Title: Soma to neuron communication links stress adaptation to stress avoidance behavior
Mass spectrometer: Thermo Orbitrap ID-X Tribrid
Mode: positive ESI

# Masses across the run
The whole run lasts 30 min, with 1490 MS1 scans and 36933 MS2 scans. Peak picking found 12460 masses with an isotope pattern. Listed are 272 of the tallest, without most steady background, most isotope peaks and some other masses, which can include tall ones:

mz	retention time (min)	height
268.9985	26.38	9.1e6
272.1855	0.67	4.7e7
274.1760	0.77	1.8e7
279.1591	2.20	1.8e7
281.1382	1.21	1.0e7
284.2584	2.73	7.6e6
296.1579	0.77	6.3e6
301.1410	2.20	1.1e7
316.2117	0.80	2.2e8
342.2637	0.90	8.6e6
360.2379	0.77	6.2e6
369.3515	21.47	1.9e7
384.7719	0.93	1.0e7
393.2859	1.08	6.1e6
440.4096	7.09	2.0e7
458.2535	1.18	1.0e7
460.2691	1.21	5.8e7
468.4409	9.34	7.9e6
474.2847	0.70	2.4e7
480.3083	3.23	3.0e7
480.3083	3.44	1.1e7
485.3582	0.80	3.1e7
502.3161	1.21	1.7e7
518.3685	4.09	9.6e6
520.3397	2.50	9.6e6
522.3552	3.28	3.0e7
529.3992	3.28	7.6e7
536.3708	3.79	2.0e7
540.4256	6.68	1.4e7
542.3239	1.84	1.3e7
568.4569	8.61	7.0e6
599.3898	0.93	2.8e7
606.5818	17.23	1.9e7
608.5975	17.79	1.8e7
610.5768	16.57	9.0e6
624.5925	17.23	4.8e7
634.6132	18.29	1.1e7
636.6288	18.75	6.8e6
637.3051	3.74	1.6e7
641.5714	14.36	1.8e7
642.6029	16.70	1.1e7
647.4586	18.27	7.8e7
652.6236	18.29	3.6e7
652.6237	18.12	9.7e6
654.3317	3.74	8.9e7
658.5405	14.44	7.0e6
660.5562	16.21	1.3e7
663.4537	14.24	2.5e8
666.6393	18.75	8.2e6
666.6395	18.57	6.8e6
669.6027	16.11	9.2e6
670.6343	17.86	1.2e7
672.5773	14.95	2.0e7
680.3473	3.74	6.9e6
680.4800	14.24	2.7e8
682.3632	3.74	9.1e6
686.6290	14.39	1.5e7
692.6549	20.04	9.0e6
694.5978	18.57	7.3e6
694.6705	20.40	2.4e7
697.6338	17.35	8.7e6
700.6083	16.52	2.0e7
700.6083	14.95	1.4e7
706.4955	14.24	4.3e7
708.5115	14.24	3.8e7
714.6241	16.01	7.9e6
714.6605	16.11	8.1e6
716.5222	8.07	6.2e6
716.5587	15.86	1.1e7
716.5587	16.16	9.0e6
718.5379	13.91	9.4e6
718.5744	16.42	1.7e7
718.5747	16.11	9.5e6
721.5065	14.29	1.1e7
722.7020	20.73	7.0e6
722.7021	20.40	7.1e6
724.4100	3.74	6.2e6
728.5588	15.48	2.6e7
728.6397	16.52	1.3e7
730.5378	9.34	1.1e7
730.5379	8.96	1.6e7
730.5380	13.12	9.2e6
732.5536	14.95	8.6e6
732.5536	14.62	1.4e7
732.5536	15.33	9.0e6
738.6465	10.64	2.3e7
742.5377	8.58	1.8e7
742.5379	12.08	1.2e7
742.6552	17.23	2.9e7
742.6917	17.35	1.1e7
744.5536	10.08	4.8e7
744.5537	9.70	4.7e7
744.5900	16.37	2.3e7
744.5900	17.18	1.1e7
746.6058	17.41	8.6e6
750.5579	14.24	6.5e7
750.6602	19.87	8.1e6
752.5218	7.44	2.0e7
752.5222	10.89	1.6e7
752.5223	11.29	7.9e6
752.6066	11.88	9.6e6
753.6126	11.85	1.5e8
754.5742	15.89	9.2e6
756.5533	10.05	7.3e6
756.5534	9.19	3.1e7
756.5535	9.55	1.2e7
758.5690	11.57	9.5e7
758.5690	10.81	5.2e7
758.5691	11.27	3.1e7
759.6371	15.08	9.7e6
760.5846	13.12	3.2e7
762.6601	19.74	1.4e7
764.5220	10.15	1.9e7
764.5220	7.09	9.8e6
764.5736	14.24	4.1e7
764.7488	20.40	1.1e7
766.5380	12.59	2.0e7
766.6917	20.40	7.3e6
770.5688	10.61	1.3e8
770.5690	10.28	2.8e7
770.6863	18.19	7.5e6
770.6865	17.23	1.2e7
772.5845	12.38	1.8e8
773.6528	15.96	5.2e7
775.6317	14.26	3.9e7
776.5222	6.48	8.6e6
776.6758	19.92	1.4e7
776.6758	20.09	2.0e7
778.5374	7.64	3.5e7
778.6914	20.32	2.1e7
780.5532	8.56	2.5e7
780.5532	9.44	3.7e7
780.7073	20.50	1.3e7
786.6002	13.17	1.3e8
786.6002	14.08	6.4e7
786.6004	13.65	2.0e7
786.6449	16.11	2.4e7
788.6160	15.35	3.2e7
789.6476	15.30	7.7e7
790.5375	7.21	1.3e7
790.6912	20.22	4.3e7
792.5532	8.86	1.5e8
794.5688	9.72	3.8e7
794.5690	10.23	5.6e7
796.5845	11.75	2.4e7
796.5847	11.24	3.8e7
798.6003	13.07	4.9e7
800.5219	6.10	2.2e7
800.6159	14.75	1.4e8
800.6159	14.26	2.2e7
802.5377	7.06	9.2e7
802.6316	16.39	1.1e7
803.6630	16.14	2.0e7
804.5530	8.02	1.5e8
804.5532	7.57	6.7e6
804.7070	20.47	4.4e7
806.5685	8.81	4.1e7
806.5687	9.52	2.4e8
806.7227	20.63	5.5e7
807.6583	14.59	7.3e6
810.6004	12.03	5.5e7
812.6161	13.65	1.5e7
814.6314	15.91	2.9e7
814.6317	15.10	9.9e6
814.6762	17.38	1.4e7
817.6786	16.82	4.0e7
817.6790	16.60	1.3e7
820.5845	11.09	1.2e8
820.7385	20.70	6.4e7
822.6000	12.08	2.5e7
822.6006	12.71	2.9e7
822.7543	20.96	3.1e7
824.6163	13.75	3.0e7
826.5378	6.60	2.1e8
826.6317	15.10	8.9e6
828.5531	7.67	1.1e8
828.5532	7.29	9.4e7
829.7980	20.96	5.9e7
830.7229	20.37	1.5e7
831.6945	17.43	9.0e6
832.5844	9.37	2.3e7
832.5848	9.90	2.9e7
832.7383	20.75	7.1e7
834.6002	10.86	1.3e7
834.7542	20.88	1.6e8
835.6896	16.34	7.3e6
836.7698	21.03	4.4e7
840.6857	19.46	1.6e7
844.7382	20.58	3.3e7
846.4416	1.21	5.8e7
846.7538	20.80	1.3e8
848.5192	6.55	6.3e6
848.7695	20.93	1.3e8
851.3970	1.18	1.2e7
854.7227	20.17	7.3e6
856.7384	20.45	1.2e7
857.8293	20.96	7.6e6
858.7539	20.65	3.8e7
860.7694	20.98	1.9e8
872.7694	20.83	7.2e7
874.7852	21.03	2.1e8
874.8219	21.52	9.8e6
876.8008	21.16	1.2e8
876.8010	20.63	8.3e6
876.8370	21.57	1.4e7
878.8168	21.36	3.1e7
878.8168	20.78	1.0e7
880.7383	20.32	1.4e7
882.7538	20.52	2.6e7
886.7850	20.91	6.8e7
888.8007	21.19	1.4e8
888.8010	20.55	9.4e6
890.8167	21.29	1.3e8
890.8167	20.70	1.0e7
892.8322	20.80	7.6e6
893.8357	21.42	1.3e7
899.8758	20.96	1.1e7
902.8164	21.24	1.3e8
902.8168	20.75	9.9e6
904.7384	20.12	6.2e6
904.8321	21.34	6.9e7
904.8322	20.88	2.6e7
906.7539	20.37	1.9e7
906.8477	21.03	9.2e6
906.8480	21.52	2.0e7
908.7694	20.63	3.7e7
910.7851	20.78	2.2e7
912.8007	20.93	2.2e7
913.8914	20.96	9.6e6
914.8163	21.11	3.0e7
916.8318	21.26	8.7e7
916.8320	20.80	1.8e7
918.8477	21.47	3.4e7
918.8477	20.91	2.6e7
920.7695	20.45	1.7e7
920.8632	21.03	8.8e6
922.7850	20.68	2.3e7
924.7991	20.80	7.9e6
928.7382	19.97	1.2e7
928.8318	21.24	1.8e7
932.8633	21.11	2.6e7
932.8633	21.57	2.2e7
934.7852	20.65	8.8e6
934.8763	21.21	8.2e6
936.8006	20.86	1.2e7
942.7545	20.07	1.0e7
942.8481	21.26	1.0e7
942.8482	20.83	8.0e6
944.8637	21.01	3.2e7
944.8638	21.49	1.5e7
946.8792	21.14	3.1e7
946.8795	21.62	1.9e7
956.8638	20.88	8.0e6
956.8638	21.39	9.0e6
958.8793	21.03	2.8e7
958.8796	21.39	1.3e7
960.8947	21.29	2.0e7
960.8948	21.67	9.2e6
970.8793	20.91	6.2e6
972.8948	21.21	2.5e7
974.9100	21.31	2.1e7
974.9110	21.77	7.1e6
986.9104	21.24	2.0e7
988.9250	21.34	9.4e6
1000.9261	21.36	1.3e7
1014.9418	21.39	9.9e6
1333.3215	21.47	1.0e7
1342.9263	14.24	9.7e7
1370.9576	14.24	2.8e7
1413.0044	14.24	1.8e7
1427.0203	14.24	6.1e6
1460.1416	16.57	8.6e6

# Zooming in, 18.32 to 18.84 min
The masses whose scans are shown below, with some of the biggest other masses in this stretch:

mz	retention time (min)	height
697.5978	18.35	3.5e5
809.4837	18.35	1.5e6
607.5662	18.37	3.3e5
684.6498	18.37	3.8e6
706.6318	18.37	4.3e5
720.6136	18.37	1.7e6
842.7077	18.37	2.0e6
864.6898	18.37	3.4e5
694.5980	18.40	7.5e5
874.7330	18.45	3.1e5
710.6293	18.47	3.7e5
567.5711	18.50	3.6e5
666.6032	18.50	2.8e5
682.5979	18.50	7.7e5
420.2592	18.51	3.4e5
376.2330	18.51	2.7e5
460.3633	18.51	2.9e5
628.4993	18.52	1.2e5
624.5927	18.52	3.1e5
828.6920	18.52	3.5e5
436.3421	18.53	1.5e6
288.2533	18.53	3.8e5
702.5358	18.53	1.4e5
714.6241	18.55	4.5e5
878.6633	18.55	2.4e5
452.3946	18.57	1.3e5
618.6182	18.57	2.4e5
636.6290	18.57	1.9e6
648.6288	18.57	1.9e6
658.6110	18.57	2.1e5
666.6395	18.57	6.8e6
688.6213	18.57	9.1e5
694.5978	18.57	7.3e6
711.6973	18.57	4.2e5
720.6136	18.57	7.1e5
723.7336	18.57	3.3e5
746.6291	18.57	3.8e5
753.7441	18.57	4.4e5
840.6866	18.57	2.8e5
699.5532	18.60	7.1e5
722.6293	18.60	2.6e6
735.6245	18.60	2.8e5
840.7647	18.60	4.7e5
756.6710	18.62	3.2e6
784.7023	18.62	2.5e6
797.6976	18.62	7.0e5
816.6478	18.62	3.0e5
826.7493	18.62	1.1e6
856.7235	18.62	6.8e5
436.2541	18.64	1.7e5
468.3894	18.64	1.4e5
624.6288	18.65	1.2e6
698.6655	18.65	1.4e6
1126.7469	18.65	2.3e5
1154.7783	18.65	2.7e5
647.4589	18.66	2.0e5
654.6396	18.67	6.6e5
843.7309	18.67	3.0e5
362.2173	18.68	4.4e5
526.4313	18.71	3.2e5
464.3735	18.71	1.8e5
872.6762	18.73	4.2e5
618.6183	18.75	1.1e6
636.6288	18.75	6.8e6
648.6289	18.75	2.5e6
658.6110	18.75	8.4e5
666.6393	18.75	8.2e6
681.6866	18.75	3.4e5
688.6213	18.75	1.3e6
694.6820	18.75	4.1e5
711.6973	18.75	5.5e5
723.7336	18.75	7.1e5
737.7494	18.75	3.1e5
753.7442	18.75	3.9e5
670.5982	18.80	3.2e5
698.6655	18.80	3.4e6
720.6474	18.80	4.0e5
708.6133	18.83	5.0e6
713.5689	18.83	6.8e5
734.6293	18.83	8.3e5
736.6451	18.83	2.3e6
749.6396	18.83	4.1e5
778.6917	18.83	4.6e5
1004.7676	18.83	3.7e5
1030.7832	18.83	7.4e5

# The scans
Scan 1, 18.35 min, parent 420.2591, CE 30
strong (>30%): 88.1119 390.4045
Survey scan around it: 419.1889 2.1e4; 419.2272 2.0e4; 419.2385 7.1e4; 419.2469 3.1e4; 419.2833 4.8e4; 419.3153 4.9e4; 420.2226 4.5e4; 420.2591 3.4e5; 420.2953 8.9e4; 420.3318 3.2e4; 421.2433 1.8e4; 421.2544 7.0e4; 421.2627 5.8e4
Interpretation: Ion formula probably C20H38NO8+. This scan alone may not settle the call.
Peaks:
88.1119: C5H14N+

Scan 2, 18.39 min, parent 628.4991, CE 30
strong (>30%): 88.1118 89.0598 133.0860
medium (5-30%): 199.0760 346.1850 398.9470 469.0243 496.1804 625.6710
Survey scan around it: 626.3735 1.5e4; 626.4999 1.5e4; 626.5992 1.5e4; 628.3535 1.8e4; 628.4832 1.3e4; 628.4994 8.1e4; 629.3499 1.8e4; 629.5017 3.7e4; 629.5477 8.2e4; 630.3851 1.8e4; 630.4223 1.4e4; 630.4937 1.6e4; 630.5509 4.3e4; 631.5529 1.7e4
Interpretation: Ion formula probably C32H70NO10+.
Peaks:
89.0598: C4H9O2+
133.0860: C6H13O3+
199.0760: C13H11O2+

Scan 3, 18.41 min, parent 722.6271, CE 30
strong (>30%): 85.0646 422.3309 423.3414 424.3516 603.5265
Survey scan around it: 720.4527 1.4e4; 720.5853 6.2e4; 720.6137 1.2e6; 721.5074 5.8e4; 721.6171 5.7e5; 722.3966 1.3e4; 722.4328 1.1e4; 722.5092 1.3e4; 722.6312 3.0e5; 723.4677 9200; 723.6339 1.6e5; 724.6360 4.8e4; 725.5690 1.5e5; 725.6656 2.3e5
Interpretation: Ion formula probably C44H84NO6+.

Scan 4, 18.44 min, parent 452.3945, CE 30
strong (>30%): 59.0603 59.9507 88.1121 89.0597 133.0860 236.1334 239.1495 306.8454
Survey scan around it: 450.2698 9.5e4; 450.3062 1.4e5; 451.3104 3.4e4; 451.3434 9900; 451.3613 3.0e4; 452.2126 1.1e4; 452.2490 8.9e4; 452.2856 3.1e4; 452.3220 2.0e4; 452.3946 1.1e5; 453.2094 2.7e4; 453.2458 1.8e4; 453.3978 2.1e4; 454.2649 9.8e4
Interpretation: Ion formula probably C24H54NO6+. Class: Organooxygen compounds. The spectrum may be mixed.
Peaks:
239.1495: C10H23O6+

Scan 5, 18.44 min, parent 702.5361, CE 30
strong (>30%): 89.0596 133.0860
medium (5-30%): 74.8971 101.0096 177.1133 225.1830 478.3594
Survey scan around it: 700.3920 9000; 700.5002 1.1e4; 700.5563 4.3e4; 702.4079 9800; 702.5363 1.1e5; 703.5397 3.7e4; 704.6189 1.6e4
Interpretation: Ion formula probably C35H76NO12+. This scan alone may not settle the call.
Peaks:
89.0596: C4H9O2+
133.0860: C6H13O3+

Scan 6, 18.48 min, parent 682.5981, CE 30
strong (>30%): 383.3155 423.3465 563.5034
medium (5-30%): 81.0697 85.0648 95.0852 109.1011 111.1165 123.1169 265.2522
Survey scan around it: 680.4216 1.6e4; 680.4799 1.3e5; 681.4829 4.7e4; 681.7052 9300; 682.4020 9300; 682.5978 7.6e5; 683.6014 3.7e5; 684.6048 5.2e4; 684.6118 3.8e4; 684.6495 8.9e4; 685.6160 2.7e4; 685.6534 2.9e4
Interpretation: Ion C41H80NO6+, likely [M+NH4]+ of C41H76O6; structure open. Class: Glycerolipids.
Peaks:
81.0697: C6H9+
85.0648: C5H9O+
95.0852: C7H11+
109.1011: C8H13+
111.1165: C8H15+
123.1169: C9H15+
265.2522: C18H33O+
383.3155: C23H43O4+
423.3465: C26H47O4+
563.5034: C36H67O4+

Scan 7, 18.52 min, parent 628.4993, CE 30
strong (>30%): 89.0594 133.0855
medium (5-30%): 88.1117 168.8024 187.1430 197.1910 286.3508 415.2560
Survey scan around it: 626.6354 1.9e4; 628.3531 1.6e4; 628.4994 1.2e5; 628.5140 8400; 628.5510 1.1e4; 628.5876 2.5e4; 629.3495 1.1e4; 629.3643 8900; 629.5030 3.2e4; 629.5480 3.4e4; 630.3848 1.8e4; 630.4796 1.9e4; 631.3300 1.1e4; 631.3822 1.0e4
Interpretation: Ion formula probably C32H70NO10+.
Peaks:
89.0594: C4H9O2+
133.0855: C6H13O3+

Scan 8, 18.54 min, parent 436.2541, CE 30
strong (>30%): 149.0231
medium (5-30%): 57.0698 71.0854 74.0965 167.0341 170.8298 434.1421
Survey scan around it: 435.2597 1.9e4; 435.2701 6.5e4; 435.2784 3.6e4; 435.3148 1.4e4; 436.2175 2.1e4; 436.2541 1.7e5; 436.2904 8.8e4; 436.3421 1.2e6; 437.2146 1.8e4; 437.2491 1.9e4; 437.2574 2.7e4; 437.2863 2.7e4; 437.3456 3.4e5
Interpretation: By mass alone: 74.0965 C4H12N+, 71.0854 C5H11+, 57.0698 C4H9+. No confident formula. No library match. The spectrum may be mixed.

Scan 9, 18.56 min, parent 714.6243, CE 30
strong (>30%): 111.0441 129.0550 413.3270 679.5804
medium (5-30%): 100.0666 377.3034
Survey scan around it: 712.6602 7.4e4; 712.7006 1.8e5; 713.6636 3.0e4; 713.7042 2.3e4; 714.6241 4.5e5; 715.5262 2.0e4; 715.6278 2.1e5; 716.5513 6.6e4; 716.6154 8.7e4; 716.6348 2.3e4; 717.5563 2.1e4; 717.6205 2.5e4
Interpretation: Ion C42H84NO7+, likely [M+NH4]+ of C42H80O7; structure open.
Peaks:
111.0441: C6H7O2+
129.0550: C6H9O3+
377.3034: C24H41O3+

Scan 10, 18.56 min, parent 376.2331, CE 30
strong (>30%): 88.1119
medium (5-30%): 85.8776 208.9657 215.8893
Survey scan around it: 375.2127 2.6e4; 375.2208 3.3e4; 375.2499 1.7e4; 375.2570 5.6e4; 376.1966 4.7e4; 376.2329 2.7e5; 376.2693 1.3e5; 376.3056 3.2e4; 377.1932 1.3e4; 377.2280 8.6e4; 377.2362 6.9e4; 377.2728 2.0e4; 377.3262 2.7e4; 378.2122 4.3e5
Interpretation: Ion formula probably C18H34NO7+. This scan alone may not settle the call.
Peaks:
88.1119: C5H14N+

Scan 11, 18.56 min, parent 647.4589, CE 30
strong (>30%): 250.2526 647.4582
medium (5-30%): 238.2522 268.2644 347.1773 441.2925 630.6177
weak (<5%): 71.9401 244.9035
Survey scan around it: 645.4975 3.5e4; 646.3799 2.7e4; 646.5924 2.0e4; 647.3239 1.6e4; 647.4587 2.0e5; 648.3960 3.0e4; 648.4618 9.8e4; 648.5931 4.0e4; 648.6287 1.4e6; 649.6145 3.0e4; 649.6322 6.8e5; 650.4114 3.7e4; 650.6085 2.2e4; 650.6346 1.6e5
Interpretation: Ion formula probably C42H64O3P+. This scan alone may not settle the call. Some main peaks are unassigned, so the spectrum may be mixed.

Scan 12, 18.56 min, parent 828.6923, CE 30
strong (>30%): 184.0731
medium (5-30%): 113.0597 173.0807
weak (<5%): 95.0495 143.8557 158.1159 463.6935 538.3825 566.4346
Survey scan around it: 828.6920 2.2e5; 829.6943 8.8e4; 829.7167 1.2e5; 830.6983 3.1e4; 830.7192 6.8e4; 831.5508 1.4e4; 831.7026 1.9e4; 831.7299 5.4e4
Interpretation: By mass alone: 173.0807 C8H13O4+, 113.0597 C6H9O2+. No confident formula. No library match.

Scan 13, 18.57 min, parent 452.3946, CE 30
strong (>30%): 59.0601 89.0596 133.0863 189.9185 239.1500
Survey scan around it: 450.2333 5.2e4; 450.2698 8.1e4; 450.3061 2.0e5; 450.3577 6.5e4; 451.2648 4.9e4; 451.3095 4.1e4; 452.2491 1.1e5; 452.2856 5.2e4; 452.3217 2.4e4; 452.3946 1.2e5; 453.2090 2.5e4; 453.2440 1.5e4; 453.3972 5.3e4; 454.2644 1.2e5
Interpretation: Ion C24H54NO6+, likely [M+NH4]+ of C24H50O6; structure open. The spectrum may be mixed.
Candidates for C24H50O6 [M+NH4]+, with the chance of each:
0.26 CCCCCCCCCCCCCCOCCOCCOCCOCCOCCO
0.74 not listed

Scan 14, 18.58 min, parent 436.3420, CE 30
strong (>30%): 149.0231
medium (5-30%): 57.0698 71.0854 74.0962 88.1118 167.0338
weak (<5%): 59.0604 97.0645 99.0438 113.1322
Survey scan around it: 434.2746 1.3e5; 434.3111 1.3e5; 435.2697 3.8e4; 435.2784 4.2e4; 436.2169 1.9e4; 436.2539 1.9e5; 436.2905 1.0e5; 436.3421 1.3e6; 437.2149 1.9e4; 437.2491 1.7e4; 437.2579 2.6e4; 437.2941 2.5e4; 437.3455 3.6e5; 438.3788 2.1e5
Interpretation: Ion C26H46NO4+, likely [M+NH4]+ of C26H42O4; structure open. Class: Benzene and substituted derivatives.
Candidates for C26H42O4 [M+NH4]+, with the chance of each:
0.11 Dinonyl phthalate, CCCCCCCCCOC(=O)c1ccccc1C(=O)OCCCCCCCCC
0.05 Octyl decyl phthalate, CCCCCCCCCCOC(=O)c1ccccc1C(=O)OCCCCCCCC
0.04 1-O-heptyl 2-O-undecyl benzene-1,2-dicarboxylate, CCCCCCCCCCCOC(=O)c1ccccc1C(=O)OCCCCCCC
0.03 bis(2-ethylheptyl) benzene-1,2-dicarboxylate, CCCCCC(CC)COC(=O)c1ccccc1C(=O)OCC(CC)CCCCC
0.77 not listed
Peaks:
57.0698: C4H9+
71.0854: C5H11+
149.0231: C8H5O3+
167.0338: C8H7O4+

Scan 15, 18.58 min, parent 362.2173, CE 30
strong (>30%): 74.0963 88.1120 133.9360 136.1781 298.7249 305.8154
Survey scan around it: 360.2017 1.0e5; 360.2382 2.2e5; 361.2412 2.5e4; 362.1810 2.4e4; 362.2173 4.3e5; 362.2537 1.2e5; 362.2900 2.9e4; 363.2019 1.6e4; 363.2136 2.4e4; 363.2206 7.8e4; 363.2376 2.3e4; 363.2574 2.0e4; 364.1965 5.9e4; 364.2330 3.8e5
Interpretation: Ion formula probably C17H32NO7+. This scan alone may not settle the call.
Peaks:
74.0963: C4H12N+
88.1120: C5H14N+

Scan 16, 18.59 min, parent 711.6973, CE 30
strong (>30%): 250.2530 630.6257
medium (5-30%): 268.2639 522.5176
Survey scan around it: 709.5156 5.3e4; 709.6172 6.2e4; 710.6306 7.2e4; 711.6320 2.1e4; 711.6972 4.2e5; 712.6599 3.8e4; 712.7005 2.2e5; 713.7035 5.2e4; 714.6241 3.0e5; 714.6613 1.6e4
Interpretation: Likely the lipid Cer 44:1;O3 (C44H87NO4, [M+NH4]+).
Peaks:
250.2530: C17H32N+
268.2639: C17H34NO+

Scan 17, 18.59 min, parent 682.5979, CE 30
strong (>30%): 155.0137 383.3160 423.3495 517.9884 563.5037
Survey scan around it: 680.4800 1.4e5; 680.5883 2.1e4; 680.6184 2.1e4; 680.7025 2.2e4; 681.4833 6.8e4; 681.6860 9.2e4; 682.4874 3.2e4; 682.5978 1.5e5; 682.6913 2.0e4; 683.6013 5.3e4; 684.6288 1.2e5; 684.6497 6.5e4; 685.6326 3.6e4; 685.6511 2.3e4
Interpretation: Ion formula probably C41H80NO6+.
Peaks:
383.3160: C23H43O4+
563.5037: C36H67O4+

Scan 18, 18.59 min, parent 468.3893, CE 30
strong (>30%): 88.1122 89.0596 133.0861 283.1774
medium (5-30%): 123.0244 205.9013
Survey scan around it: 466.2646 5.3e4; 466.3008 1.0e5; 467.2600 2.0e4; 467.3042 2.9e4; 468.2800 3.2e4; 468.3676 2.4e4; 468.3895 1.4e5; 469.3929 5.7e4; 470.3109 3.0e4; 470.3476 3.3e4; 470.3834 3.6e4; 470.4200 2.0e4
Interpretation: Ion formula probably C24H54NO7+. Class: Organooxygen compounds.

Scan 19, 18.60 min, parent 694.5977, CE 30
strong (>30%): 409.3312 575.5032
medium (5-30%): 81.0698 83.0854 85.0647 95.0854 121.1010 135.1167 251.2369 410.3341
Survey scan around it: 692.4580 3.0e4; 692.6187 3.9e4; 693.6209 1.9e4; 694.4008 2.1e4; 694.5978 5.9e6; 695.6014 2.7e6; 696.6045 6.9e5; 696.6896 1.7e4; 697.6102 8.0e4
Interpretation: Ion C42H80NO6+, likely [M+NH4]+ of C42H76O6; structure open. Class: Glycerolipids.
Peaks:
81.0698: C6H9+
83.0854: C6H11+
85.0647: C5H9O+
95.0854: C7H11+
121.1010: C9H13+
135.1167: C10H15+
251.2369: C17H31O+
409.3312: C25H45O4+
575.5032: C37H67O4+

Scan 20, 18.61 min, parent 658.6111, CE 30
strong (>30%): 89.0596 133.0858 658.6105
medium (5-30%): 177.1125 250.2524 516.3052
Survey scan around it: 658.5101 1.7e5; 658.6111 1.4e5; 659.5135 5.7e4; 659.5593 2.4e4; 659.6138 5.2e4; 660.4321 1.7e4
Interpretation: Tentatively the lipid Cer 41:1;O2 (C41H81NO3, [M+Na]+). The spectrum may be mixed.
Peaks:
250.2524: C17H32N+
658.6105: C41H81NNaO3+ precursor

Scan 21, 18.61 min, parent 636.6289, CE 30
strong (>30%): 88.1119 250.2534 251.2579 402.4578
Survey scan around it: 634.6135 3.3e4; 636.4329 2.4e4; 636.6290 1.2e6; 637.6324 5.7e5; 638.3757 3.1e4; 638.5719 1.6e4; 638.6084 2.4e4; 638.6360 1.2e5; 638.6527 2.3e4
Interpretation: Appears at about the same time as scan 20, and the two masses fit one molecule, C41H81NO3, as [M+Na]+ there and [M+H]+ here. The ion is then C41H82NO3+.
Peaks:
88.1119: C5H14N+
250.2534: C17H32N+

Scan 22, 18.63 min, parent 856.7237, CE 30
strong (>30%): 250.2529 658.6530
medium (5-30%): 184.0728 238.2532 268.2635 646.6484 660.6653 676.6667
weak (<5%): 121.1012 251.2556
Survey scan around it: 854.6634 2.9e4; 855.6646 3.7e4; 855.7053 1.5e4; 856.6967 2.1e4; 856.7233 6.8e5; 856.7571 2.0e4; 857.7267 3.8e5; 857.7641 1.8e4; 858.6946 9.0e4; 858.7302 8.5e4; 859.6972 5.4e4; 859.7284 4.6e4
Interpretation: [M+H]+ of HexCer 44:1;O3, C50H97NO9.
Peaks:
238.2532: C16H32N+
250.2529: C17H32N+
268.2635: C17H34NO+
646.6484: C43H84NO2+
660.6653: C44H86NO2+

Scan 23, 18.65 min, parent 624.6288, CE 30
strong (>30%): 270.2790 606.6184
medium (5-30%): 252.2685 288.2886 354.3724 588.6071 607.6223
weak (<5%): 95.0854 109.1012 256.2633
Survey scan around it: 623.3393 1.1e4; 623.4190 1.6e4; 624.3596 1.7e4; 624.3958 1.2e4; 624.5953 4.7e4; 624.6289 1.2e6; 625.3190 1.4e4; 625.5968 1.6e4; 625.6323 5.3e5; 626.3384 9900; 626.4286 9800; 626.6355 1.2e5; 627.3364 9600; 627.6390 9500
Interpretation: Ion C40H82NO3+, likely [M+H]+ of C40H81NO3; structure open. Class: Sphingolipids.
Peaks:
252.2685: C17H34N+
270.2790: C17H36NO+
288.2886: C17H38NO2+
354.3724: C23H48NO+
588.6071: C40H78NO+ (2 H2O lost)
606.6184: C40H80NO2+ (H2O lost)

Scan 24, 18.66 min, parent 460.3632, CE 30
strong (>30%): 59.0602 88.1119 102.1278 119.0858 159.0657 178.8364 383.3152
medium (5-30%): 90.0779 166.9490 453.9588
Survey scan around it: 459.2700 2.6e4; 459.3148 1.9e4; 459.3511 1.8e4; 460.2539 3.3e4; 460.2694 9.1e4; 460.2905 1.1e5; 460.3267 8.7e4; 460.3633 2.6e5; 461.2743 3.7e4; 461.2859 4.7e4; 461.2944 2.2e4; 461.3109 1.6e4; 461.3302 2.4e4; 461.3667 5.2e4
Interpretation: Composition C25H50NO6+; not identified further. Class: Glycerolipids.
Peaks:
119.0858: C9H11+
159.0657: C7H11O4+
383.3152: C23H43O4+ (C2H7NO2 lost)

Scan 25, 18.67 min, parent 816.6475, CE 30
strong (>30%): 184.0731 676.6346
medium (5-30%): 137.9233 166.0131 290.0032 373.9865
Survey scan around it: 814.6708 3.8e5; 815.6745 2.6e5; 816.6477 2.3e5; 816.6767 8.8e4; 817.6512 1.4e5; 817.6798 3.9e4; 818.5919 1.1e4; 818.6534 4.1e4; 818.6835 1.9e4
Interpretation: [M+H]+ of PC 38:1, C46H90NO8P (rule-based lipid annotation).
Peaks:
166.0131: C7H4NO4+
184.0731: C5H15NO4P+
676.6346: C40H87NO4P+

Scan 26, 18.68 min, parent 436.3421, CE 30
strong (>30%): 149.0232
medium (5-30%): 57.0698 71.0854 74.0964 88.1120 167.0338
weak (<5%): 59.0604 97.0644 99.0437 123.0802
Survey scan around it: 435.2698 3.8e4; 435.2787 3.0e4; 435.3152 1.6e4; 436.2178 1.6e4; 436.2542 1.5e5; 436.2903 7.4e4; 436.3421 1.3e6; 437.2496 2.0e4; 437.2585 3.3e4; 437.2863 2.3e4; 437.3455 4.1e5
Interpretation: Ion C26H46NO4+, likely [M+NH4]+ of C26H42O4; structure open. Class: Benzene and substituted derivatives.
Peaks:
57.0698: C4H9+
71.0854: C5H11+
149.0232: C8H5O3+
167.0338: C8H7O4+

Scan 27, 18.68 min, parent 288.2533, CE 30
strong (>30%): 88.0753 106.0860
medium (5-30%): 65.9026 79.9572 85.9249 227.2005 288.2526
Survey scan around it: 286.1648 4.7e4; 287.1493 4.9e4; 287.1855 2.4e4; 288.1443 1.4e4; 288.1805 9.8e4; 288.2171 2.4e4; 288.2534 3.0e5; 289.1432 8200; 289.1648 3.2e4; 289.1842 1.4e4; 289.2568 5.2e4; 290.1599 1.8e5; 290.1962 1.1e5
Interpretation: [M+H]+ of C16H33NO3: Lauryl diethanolamide, CCCCCCCCCCCC(=O)N(CCO)CCO, or an isomer much like it. Class: Fatty Acyls.
Candidates for C16H33NO3 [M+H]+, with the chance of each:
0.16 Lauryl diethanolamide, CCCCCCCCCCCC(=O)N(CCO)CCO
0.84 not listed
Peaks:
88.0753: C4H10NO+
106.0860: C4H12NO2+
227.2005: C14H27O2+ (C2H7NO lost)
288.2526: C16H34NO3+ precursor

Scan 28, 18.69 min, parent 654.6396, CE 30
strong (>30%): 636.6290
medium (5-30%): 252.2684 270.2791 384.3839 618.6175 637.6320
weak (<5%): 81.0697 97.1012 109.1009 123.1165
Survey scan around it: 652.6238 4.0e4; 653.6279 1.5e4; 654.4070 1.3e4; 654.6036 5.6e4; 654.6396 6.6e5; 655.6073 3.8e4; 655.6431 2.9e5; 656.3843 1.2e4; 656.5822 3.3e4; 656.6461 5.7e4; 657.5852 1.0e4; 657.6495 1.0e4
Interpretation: Ion C41H84NO4+, likely [M+H]+ of C41H83NO4; structure open. Class: Sphingolipids.
Peaks:
109.1009: C8H13+
252.2684: C17H34N+
270.2791: C17H36NO+
384.3839: C24H50NO2+
618.6175: C41H80NO2+ (2 H2O lost)
636.6290: C41H82NO3+ (H2O lost)

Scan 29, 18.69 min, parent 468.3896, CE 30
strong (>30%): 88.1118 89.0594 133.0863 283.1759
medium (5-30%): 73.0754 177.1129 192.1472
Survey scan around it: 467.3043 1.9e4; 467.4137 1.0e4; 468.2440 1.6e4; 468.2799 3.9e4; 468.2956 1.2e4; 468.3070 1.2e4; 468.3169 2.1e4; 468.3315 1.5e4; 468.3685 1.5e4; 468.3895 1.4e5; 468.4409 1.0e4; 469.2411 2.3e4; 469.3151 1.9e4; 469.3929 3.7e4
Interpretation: Composition C24H54NO7+; not identified further. Class: Organooxygen compounds.

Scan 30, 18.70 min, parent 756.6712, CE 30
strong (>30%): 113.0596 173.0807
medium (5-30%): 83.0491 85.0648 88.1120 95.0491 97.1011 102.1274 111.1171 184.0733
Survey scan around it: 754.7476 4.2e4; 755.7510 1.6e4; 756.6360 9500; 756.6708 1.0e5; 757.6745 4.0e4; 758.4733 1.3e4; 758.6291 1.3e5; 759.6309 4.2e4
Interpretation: Ion formula probably C45H90NO7+.
Peaks:
83.0491: C5H7O+
85.0648: C5H9O+
95.0491: C6H7O+
97.1011: C7H13+
111.1171: C8H15+
113.0596: C6H9O2+
173.0807: C8H13O4+

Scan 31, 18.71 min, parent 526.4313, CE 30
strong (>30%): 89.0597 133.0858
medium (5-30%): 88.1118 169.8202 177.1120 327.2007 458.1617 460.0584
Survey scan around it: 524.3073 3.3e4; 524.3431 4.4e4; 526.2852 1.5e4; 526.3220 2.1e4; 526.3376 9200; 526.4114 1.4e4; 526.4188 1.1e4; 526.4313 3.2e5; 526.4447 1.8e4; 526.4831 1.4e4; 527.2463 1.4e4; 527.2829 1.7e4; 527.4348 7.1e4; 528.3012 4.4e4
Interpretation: Composition C27H60NO8+; not identified further. Class: Organooxygen compounds.
Peaks:
327.2007: C14H31O8+

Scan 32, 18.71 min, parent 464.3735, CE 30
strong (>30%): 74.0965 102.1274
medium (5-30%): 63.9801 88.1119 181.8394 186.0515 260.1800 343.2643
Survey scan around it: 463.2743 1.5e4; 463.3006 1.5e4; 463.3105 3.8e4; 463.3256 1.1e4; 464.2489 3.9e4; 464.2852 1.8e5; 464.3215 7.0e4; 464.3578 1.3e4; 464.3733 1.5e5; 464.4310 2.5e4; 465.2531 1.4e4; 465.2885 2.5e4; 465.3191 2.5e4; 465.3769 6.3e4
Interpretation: Composition C28H50NO4+; not identified further.
Peaks:
74.0965: C4H12N+
88.1119: C5H14N+
102.1274: C6H16N+

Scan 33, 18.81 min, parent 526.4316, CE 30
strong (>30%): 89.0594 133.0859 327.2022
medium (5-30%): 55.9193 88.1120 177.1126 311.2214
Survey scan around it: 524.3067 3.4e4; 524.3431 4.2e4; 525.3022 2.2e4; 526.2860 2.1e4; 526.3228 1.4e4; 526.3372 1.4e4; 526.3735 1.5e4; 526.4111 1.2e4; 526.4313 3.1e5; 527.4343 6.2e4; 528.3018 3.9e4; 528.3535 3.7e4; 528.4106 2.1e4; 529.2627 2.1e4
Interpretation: Composition C27H60NO8+; not identified further. Class: Organooxygen compounds.

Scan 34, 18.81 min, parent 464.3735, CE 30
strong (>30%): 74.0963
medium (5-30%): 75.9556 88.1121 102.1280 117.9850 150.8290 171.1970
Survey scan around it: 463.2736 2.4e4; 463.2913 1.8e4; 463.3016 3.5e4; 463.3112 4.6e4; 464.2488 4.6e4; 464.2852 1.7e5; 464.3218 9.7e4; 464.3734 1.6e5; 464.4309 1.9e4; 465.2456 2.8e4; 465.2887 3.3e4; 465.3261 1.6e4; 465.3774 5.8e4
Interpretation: Composition C28H50NO4+; not identified further.
Peaks:
74.0963: C4H12N+
88.1121: C5H14N+
102.1280: C6H16N+

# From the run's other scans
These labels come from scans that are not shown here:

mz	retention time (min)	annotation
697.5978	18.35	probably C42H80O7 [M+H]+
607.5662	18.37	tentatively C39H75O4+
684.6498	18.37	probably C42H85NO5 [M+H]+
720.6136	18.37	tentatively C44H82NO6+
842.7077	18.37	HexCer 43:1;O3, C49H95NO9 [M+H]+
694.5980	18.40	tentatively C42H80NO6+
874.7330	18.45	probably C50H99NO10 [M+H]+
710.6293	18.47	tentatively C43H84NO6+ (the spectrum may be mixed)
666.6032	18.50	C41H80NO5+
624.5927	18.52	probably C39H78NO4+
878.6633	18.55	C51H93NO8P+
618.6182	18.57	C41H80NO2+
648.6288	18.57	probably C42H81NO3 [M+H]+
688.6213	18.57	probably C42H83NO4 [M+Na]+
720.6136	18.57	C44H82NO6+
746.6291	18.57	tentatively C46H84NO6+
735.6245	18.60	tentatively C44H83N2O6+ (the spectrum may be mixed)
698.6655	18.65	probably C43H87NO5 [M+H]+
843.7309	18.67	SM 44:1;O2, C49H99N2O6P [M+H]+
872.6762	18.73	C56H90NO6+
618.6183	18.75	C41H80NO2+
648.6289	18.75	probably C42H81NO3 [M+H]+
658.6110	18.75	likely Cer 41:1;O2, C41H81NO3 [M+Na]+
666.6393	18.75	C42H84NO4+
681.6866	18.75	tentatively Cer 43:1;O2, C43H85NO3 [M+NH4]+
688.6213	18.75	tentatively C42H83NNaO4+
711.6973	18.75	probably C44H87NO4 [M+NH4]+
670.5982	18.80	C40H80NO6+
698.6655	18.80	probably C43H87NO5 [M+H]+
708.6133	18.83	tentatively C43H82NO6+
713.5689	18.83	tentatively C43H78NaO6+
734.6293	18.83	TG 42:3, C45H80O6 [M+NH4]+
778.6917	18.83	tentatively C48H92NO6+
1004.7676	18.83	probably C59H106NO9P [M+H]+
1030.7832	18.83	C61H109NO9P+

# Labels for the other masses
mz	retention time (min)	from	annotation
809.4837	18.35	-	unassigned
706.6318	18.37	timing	probably [M+Na]+ of the molecule that gives 684.6498 (C42H85NO5)
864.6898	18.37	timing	probably [M+Na]+ of the molecule that gives 842.7077 (HexCer 43:1;O3)
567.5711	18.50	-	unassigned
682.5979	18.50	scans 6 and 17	probably C41H76O6 [M+NH4]+
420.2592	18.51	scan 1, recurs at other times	tentatively C20H38NO8+ (perhaps background, or a peak's tail)
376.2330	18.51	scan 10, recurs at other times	tentatively C18H34NO7+ (perhaps background, or a peak's tail)
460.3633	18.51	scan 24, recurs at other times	C25H50NO6+ (perhaps background, or a peak's tail)
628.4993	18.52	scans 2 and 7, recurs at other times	tentatively C32H70NO10+ (perhaps background, or a peak's tail)
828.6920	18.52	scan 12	unassigned
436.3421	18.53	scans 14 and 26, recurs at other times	probably C26H42O4 [M+NH4]+ (perhaps background, or a peak's tail)
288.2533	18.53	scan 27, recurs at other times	Lauryl diethanolamide or an isomer, C16H33NO3 [M+H]+, usually a lab contaminant (perhaps background, or a peak's tail)
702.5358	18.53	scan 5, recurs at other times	tentatively C35H76NO12+ (perhaps background, or a peak's tail)
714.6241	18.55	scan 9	probably C42H80O7 [M+NH4]+
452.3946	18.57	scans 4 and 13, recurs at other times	probably C24H50O6 [M+NH4]+ (the spectrum may be mixed) (perhaps background, or a peak's tail)
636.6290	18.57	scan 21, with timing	probably [M+H]+ of the molecule that gives 658.6110 (tentatively Cer 41:1;O2)
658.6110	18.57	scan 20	tentatively Cer 41:1;O2, C41H81NO3 [M+Na]+ (the spectrum may be mixed)
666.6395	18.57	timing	probably [M+H]+ of the molecule that gives 688.6213 (C42H83NO4)
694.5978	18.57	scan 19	probably C42H76O6 [M+NH4]+
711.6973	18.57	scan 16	likely Cer 44:1;O3, C44H87NO4 [M+NH4]+
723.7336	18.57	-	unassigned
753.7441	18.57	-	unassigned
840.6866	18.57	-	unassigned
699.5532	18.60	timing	probably [M+Na]+ of the molecule that gives 694.5978 (C42H76O6)
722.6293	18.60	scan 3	tentatively C44H84NO6+
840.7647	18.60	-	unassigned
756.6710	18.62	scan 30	tentatively C45H90NO7+
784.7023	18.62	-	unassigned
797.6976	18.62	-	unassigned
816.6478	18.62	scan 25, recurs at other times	PC 38:1, C46H90NO8P [M+H]+ (perhaps background, or a peak's tail)
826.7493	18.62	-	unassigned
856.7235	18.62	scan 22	HexCer 44:1;O3, C50H97NO9 [M+H]+
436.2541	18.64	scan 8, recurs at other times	unassigned (perhaps background, or a peak's tail)
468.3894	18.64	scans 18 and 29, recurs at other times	tentatively C24H54NO7+ (perhaps background, or a peak's tail)
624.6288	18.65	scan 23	probably C40H81NO3 [M+H]+
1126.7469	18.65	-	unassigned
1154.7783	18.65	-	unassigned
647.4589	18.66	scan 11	tentatively C42H64O3P+ (the spectrum may be mixed)
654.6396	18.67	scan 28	probably C41H83NO4 [M+H]+
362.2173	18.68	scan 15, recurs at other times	tentatively C17H32NO7+ (perhaps background, or a peak's tail)
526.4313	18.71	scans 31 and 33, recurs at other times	C27H60NO8+ (perhaps background, or a peak's tail)
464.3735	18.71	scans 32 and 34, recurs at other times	C28H50NO4+ (perhaps background, or a peak's tail)
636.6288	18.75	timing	probably [M+H]+ of the molecule that gives 658.6110 (likely Cer 41:1;O2)
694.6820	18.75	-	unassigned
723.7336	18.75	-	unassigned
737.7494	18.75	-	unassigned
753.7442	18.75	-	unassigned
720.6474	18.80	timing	probably [M+Na]+ of the molecule that gives 698.6655 (C43H87NO5)
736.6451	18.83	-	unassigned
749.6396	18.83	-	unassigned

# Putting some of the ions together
- At 18.37 min, 2 masses probably come from one molecule, HexCer 43:1;O3 (C49H95NO9): 842.7077 [M+H]+ and 864.6898 [M+Na]+.
- At 18.37 min, 2 masses probably come from one molecule, C42H85NO5: 684.6498 [M+H]+ and 706.6318 [M+Na]+.
- At 18.57 min, 2 masses probably come from one molecule, tentatively Cer 41:1;O2 (C41H81NO3): 658.6110 [M+Na]+ and 636.6290 [M+H]+.
- At 18.57 min, 2 masses probably come from one molecule, C42H76O6: 694.5978 [M+NH4]+ and 699.5532 [M+Na]+.
- At 18.57 min, 2 masses probably come from one molecule, C42H83NO4: 688.6213 [M+Na]+ and 666.6395 [M+H]+.
- At 18.75 min, 2 masses probably come from one molecule, likely Cer 41:1;O2 (C41H81NO3): 658.6110 [M+Na]+ and 636.6288 [M+H]+.
- At 18.80 min, 2 masses probably come from one molecule, C43H87NO5: 698.6655 [M+H]+ and 720.6474 [M+Na]+.